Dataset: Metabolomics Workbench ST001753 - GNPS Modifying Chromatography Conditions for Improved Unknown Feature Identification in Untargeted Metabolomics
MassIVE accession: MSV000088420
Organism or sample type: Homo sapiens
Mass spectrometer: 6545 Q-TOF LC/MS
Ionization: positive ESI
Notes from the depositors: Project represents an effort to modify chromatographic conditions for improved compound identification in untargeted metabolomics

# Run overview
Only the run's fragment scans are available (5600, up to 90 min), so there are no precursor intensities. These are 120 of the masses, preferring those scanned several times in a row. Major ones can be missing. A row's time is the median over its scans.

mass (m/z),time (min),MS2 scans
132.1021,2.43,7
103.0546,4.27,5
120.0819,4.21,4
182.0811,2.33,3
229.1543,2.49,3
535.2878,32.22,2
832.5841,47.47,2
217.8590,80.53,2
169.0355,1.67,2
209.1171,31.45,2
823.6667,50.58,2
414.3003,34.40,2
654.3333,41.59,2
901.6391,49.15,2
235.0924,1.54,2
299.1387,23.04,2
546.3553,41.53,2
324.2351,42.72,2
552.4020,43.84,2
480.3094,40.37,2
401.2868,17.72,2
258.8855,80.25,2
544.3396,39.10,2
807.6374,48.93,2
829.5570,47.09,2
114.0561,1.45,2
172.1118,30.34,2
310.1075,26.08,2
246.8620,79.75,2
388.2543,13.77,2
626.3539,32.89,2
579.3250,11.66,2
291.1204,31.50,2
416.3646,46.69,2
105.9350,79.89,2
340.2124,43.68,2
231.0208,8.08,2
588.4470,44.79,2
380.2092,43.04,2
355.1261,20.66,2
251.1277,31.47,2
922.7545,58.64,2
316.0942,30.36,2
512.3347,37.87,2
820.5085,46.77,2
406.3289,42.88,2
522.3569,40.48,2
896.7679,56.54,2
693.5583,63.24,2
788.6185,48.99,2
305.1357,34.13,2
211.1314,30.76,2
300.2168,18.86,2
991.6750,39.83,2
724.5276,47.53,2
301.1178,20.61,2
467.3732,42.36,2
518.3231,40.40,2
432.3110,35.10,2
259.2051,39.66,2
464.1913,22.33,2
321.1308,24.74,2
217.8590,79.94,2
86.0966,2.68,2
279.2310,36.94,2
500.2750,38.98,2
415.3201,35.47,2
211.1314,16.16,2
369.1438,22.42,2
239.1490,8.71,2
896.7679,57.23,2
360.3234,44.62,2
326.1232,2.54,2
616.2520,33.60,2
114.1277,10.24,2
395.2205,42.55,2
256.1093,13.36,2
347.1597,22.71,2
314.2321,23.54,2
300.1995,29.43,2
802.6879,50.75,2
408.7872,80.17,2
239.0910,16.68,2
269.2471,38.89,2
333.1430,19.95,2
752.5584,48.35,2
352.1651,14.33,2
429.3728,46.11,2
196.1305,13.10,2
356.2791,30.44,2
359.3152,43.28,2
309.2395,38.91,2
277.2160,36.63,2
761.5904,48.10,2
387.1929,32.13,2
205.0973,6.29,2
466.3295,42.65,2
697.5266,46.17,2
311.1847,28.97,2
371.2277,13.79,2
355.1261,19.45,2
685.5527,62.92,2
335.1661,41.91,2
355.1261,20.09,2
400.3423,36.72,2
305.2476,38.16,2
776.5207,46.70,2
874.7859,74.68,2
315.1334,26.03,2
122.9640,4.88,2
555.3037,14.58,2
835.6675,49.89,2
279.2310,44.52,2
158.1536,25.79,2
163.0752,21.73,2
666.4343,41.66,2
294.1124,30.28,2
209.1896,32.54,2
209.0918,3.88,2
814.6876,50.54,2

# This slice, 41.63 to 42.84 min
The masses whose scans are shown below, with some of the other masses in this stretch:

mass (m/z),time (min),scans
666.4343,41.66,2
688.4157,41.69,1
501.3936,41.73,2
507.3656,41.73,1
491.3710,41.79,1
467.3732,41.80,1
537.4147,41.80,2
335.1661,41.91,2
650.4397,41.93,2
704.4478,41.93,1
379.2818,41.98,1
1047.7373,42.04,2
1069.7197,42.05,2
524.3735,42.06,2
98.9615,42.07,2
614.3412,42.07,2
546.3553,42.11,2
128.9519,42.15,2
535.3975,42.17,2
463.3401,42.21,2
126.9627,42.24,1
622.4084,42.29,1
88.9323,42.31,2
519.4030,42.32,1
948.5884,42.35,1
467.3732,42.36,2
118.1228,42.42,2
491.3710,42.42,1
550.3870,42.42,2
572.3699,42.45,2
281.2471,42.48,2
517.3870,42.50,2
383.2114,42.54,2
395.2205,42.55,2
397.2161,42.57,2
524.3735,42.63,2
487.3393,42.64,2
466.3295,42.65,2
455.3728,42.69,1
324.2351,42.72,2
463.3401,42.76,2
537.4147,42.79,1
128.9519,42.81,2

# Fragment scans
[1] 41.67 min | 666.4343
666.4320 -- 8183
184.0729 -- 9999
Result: Probably PC 25:1;O2, C33H64NO10P, as [M+H]+.
Annotated peaks:
- 184.0729 = C5H15NO4P+
- 666.4320 = precursor

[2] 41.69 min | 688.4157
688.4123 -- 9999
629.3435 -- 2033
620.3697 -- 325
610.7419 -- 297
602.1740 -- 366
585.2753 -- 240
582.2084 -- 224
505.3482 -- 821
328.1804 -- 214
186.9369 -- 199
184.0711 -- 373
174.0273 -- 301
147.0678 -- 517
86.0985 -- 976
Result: Elutes with scan 1, and the two masses fit one molecule, C33H64NO10P, as [M+H]+ there and [M+Na]+ here. Probably PC 25:1;O2, C33H64NO10P, as [M+Na]+.
Annotated peaks:
- 629.3435 = C30H55NaO10P+ (loss of C3H9N)
- 688.4123 = precursor

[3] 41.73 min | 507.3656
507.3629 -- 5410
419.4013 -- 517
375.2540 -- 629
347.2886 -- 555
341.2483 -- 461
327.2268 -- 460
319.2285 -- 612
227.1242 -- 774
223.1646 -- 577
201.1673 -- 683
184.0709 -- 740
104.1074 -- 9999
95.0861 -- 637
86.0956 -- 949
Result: Small ions: 104.1074 C5H14NO+, 95.0861 C7H11+, 86.0956 C5H12N+.

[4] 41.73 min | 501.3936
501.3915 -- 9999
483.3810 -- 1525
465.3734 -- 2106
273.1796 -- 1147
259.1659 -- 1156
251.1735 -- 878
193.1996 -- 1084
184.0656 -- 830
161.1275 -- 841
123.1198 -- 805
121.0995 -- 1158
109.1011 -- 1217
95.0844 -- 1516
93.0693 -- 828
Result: Mass differences fit H2O to 483.3810, 2 H2O to 465.3734. Small ions: 109.1011 C8H13+.

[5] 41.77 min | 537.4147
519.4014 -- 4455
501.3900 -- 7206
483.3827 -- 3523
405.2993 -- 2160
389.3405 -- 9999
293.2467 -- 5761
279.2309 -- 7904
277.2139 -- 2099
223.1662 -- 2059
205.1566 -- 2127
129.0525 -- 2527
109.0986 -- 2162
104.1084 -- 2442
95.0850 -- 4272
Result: Tentative composition C32H57O6+.
Annotated peaks:
- 95.0850 = C7H11+
- 277.2139 = C18H29O2+
- 279.2309 = C18H31O2+
- 293.2467 = C19H33O2+
- 389.3405 = C26H45O2+
- 405.2993 = C25H41O4+
- 483.3827 = C32H51O3+ (loss of 3 H2O)
- 501.3900 = C32H53O4+ (loss of 2 H2O)
- 519.4014 = C32H55O5+ (loss of H2O)

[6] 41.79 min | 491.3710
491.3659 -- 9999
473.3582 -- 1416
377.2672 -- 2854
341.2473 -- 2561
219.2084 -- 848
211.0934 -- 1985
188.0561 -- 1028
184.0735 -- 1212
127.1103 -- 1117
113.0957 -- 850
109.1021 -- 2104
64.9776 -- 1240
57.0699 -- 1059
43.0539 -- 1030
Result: Mass differences fit H2O to 473.3582. Small ions: 109.1021 C8H13+, 57.0699 C4H9+, 43.0539 C3H7+.

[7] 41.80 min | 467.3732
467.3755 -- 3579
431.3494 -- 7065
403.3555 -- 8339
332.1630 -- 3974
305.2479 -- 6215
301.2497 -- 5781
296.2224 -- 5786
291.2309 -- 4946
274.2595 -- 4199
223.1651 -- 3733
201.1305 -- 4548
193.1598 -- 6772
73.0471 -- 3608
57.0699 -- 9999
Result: Tentative composition C28H51O5+.

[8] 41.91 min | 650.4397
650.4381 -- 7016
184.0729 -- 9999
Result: A weak lead: PC 25:1;O, C33H64NO9P, [M+H]+.
Annotated peaks:
- 184.0729 = C5H15NO4P+
- 650.4381 = precursor

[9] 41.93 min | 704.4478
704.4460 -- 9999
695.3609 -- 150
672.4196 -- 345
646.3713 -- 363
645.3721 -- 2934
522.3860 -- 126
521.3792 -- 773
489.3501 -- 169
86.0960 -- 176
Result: Mass differences fit CH4O to 672.4196, C3H9N to 645.3721. Small ions: 86.0960 C5H12N+.

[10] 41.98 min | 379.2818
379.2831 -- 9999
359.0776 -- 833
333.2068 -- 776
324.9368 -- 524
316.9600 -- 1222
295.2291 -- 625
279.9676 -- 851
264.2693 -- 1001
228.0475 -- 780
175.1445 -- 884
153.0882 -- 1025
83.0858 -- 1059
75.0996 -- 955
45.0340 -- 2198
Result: Small ions: 83.0858 C6H11+, 45.0340 C2H5O+.

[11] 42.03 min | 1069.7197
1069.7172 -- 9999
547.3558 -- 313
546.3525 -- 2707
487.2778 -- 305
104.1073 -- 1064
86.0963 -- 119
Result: Ion formula C52H108N2NaO14P2+; adduct and structure open.

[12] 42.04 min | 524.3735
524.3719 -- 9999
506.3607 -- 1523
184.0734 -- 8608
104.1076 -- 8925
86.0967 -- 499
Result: Fragments are those of a lysophosphatidylcholine. Mass fits LPC 18:0, C26H54NO7P, as [M+H]+. Branching and the place of the chain on the backbone are not determined.
Annotated peaks:
- 86.0967 = C5H12N+
- 104.1076 = C5H14NO+
- 184.0734 = C5H15NO4P+
- 506.3607 = C26H53NO6P+ (loss of H2O)
- 524.3719 = precursor

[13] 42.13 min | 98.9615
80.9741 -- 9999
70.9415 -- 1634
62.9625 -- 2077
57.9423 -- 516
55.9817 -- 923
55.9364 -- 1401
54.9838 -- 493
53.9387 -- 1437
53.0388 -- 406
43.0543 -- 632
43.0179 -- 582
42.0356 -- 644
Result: Reads as inorganic or metal-containing ion.

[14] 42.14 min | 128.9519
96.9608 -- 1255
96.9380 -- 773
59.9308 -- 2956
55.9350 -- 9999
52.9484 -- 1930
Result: Reads as inorganic or metal-containing ion.

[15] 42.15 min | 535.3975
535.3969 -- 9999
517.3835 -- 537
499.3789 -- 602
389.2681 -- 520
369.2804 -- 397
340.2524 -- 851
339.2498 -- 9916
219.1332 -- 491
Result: Unknown.

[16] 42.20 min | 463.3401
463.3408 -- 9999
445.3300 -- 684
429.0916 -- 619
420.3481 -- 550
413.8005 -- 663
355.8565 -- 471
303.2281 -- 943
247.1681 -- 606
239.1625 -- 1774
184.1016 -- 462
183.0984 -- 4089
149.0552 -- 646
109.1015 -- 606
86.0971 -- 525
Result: Tentative formulas, best first: C23H47N2O7+ 0.09. Mass differences fit H2O to 445.3300. Small ions: 109.1015 C8H13+, 86.0971 C5H12N+.

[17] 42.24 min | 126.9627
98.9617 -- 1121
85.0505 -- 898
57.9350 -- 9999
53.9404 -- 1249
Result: Reads as inorganic or metal-containing ion.

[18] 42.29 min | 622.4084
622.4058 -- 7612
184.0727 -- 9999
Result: Probably PC 23:1;O, C31H60NO9P, as [M+H]+.
Annotated peaks:
- 184.0727 = C5H15NO4P+
- 622.4058 = precursor

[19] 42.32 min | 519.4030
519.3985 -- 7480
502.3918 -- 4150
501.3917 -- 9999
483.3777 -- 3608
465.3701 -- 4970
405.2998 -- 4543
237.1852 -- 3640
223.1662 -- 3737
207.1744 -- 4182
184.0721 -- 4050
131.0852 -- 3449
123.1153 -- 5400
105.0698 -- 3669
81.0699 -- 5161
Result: Tentative formulas, best first: C30H56NaO5+ 0.11. Mass differences fit H2O to 501.3917, 3 H2O to 465.3701. Small ions: 131.0852 C10H11+, 105.0698 C8H9+, 81.0699 C6H9+.

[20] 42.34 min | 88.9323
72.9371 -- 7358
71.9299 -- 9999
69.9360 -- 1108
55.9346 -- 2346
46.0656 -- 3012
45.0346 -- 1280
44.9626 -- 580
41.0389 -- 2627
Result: Reads as inorganic or metal-containing ion.

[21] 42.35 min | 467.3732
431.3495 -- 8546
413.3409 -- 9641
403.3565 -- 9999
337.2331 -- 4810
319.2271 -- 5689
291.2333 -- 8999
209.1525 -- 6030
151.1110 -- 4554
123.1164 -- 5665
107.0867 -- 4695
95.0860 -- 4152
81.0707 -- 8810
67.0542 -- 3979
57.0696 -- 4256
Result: Tentative formulas, best first: C28H51O5+ 0.76. If right, neutral C28H50O5, [M+H]+. Under C28H51O5+: assigned ions: 431.3495 C28H47O3+, 413.3409 C28H45O2+, 403.3565 C27H47O2+, 291.2333 C19H31O2+, 209.1525 C13H21O2+, 151.1110 C10H15O+, 123.1164 C9H15+, 107.0867 C8H11+, 95.0860 C7H11+, 81.0707 C6H9+, 67.0542 C5H7+, 57.0696 C4H9+. Mass differences fit 2 H2O to 431.3495, 3 H2O to 413.3409, CH2O2 + H2O to 403.3565.

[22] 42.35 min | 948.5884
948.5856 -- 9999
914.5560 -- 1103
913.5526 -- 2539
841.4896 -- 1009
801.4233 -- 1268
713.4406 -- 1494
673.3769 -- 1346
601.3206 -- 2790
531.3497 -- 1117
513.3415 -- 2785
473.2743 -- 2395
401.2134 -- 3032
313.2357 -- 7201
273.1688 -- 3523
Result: Mass differences fit H2O + NH3 to 913.5526.

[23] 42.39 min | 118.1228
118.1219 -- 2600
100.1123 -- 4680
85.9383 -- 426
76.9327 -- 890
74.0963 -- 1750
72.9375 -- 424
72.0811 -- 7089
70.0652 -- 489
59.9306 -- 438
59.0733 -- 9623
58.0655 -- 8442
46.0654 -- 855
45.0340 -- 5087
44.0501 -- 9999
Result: [M+H]+ of C6H15NO, probably N,N-Diethylethanolamine, CCN(CC)CCO.
Annotated peaks:
- 44.0501 = C2H6N+ (loss of C4H10O)
- 45.0340 = C2H5O+ (loss of C4H11N)
- 46.0654 = C2H8N+ (loss of C4H8O)
- 58.0655 = C3H8N+ (loss of C3H8O)
- 70.0652 = C4H8N+
- 72.0811 = C4H10N+ (loss of C2H6O)
- 74.0963 = C4H12N+ (loss of C2H4O)
- 100.1123 = C6H14N+ (loss of H2O)
- 118.1219 = precursor
Structure candidates for C6H15NO [M+H]+, most likely first:
- N,N-Diethylethanolamine, CCN(CC)CCO: 0.80
- not listed: 0.20

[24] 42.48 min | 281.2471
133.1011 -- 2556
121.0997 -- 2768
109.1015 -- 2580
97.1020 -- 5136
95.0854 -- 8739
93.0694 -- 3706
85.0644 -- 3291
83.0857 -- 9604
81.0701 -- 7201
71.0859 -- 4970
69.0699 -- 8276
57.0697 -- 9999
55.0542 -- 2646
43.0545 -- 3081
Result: Ion formula C18H33O2+; adduct and structure open. This scan alone may not settle the call.
Annotated peaks:
- 43.0545 = C3H7+
- 55.0542 = C4H7+
- 57.0697 = C4H9+
- 69.0699 = C5H9+
- 71.0859 = C5H11+
- 81.0701 = C6H9+
- 83.0857 = C6H11+
- 85.0644 = C5H9O+
- 93.0694 = C7H9+
- 95.0854 = C7H11+
- 97.1020 = C7H13+
- 109.1015 = C8H13+
- 133.1011 = C10H13+

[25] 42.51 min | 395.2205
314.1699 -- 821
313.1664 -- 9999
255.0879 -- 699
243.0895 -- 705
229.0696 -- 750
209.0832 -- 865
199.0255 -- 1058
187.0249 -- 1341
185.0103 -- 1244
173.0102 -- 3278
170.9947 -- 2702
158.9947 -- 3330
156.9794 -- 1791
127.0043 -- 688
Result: Tentative formulas, best first: C17H35N2O6S+ 0.14.

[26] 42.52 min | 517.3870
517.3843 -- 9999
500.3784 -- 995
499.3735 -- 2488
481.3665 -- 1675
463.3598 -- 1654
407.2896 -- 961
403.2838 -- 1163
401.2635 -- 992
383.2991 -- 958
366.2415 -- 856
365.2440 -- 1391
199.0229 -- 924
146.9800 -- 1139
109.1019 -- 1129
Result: Tentative composition C32H53O5+.

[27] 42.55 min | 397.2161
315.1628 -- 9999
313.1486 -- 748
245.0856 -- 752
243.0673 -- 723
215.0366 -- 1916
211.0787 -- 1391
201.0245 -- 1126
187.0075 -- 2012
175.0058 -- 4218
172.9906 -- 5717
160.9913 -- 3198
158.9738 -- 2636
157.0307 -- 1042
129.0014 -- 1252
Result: Tentative formulas, best first: C20H33N2O4S+ 0.23.

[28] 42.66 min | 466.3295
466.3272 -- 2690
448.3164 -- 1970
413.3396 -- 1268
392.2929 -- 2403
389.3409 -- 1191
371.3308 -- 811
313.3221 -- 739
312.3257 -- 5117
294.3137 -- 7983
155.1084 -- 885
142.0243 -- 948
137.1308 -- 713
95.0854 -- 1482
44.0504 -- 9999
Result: Probably LPE O-18:1, C23H48NO6P, as [M+H]+.
Annotated peaks:
- 44.0504 = C2H6N+
- 95.0854 = C7H11+
- 294.3137 = C20H40N+
- 312.3257 = C20H42NO+
- 392.2929 = C20H43NO4P+ (loss of C3H6O2)
- 448.3164 = C23H47NO5P+ (loss of H2O)
- 466.3272 = precursor

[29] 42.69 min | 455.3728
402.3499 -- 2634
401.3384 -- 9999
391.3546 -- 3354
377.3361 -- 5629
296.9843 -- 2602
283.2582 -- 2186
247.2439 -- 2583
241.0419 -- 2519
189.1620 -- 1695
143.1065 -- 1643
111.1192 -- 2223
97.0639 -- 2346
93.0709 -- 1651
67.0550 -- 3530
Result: Tentative composition C27H51O5+.
Annotated peaks:
- 67.0550 = C5H7+
- 93.0709 = C7H9+
- 97.0639 = C6H9O+
- 143.1065 = C8H15O2+
- 189.1620 = C14H21+
- 391.3546 = C26H47O2+ (loss of CH2O2 + H2O)
- 401.3384 = C27H45O2+ (loss of 3 H2O)

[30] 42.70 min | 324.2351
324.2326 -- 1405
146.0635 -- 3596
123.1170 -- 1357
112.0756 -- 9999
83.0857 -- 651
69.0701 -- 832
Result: Tentative composition C19H34NOS+.
Annotated peaks:
- 69.0701 = C5H9+
- 83.0857 = C6H11+
- 112.0756 = C6H10NO+
- 123.1170 = C9H15+
- 146.0635 = C6H12NOS+
- 324.2326 = precursor

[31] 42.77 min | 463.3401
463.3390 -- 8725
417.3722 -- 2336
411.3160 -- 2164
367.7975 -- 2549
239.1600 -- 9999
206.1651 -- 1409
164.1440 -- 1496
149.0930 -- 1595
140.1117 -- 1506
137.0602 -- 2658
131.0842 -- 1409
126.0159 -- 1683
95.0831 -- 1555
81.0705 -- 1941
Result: Small ions: 164.1440 C11H18N+, 81.0705 C6H9+.

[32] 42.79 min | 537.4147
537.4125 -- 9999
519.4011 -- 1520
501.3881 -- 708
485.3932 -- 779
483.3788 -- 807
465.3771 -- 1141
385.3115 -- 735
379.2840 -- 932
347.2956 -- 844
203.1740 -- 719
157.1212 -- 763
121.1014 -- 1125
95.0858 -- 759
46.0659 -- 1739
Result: Tentative composition C32H57O6+.

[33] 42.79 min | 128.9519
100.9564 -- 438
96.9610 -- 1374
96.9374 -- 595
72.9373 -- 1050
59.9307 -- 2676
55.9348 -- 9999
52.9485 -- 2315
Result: Reads as inorganic or metal-containing ion.

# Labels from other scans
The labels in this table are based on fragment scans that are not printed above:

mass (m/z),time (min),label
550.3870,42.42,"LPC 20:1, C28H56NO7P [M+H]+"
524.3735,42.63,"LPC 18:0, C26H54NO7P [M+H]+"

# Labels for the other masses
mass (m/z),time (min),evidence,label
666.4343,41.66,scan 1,"likely PC 25:1;O2, C33H64NO10P [M+H]+"
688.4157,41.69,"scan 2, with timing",probably [M+Na]+ of the molecule that gives 666.4343 (likely PC 25:1;O2)
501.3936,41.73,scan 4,unassigned
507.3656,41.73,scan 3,unassigned
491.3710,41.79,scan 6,unassigned
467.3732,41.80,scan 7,tentatively C28H51O5+
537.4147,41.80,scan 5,tentatively C32H57O6+
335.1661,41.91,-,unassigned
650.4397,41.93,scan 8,"tentatively PC 25:1;O, C33H64NO9P [M+H]+"
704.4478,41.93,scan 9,unassigned
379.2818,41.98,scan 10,unassigned
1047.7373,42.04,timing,probably [2M+H]+ of the molecule that gives 524.3735 (LPC 18:0)
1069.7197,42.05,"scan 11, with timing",probably [2M+Na]+ of the molecule that gives 524.3735 (LPC 18:0)
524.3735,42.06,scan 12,"LPC 18:0, C26H54NO7P [M+H]+"
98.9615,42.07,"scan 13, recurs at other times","probably an inorganic or metal-containing ion (perhaps background, or a peak's tail)"
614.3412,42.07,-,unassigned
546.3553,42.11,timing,probably [M+Na]+ of the molecule that gives 524.3735 (LPC 18:0)
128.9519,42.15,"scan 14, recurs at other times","probably an inorganic or metal-containing ion (perhaps background, or a peak's tail)"
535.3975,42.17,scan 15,unassigned
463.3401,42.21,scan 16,unassigned
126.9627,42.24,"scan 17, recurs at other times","probably an inorganic or metal-containing ion (perhaps background, or a peak's tail)"
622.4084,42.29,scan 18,"likely PC 23:1;O, C31H60NO9P [M+H]+"
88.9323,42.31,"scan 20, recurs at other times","probably an inorganic or metal-containing ion (perhaps background, or a peak's tail)"
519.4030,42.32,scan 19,unassigned
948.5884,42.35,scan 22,unassigned
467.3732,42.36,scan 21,unassigned
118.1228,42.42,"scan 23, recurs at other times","likely N,N-Diethylethanolamine, C6H15NO [M+H]+, usually a lab contaminant (perhaps background, or a peak's tail)"
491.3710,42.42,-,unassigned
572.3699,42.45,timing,probably [M+Na]+ of the molecule that gives 550.3870 (LPC 20:1)
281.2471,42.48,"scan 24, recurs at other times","probably C18H33O2+ (perhaps background, or a peak's tail)"
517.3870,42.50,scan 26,tentatively C32H53O5+
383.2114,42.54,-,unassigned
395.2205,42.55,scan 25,unassigned
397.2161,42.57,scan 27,unassigned
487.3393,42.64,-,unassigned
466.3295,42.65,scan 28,"likely LPE O-18:1, C23H48NO6P [M+H]+"
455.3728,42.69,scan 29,tentatively C27H51O5+
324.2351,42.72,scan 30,tentatively C19H34NOS+
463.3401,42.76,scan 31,unassigned
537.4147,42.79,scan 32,tentatively C32H57O6+
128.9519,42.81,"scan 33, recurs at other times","probably an inorganic or metal-containing ion (perhaps background, or a peak's tail)"

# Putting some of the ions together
- At 41.66 min, 2 masses probably come from one molecule, likely PC 25:1;O2 (C33H64NO10P): 666.4343 [M+H]+ and 688.4157 [M+Na]+.
- At 42.06 min, 4 masses probably come from one molecule, LPC 18:0 (C26H54NO7P): 524.3735 [M+H]+, 546.3553 [M+Na]+, 1047.7373 [2M+H]+ and 1069.7197 [2M+Na]+.
- At 42.42 min, 2 masses probably come from one molecule, LPC 20:1 (C28H56NO7P): 550.3870 [M+H]+ and 572.3699 [M+Na]+.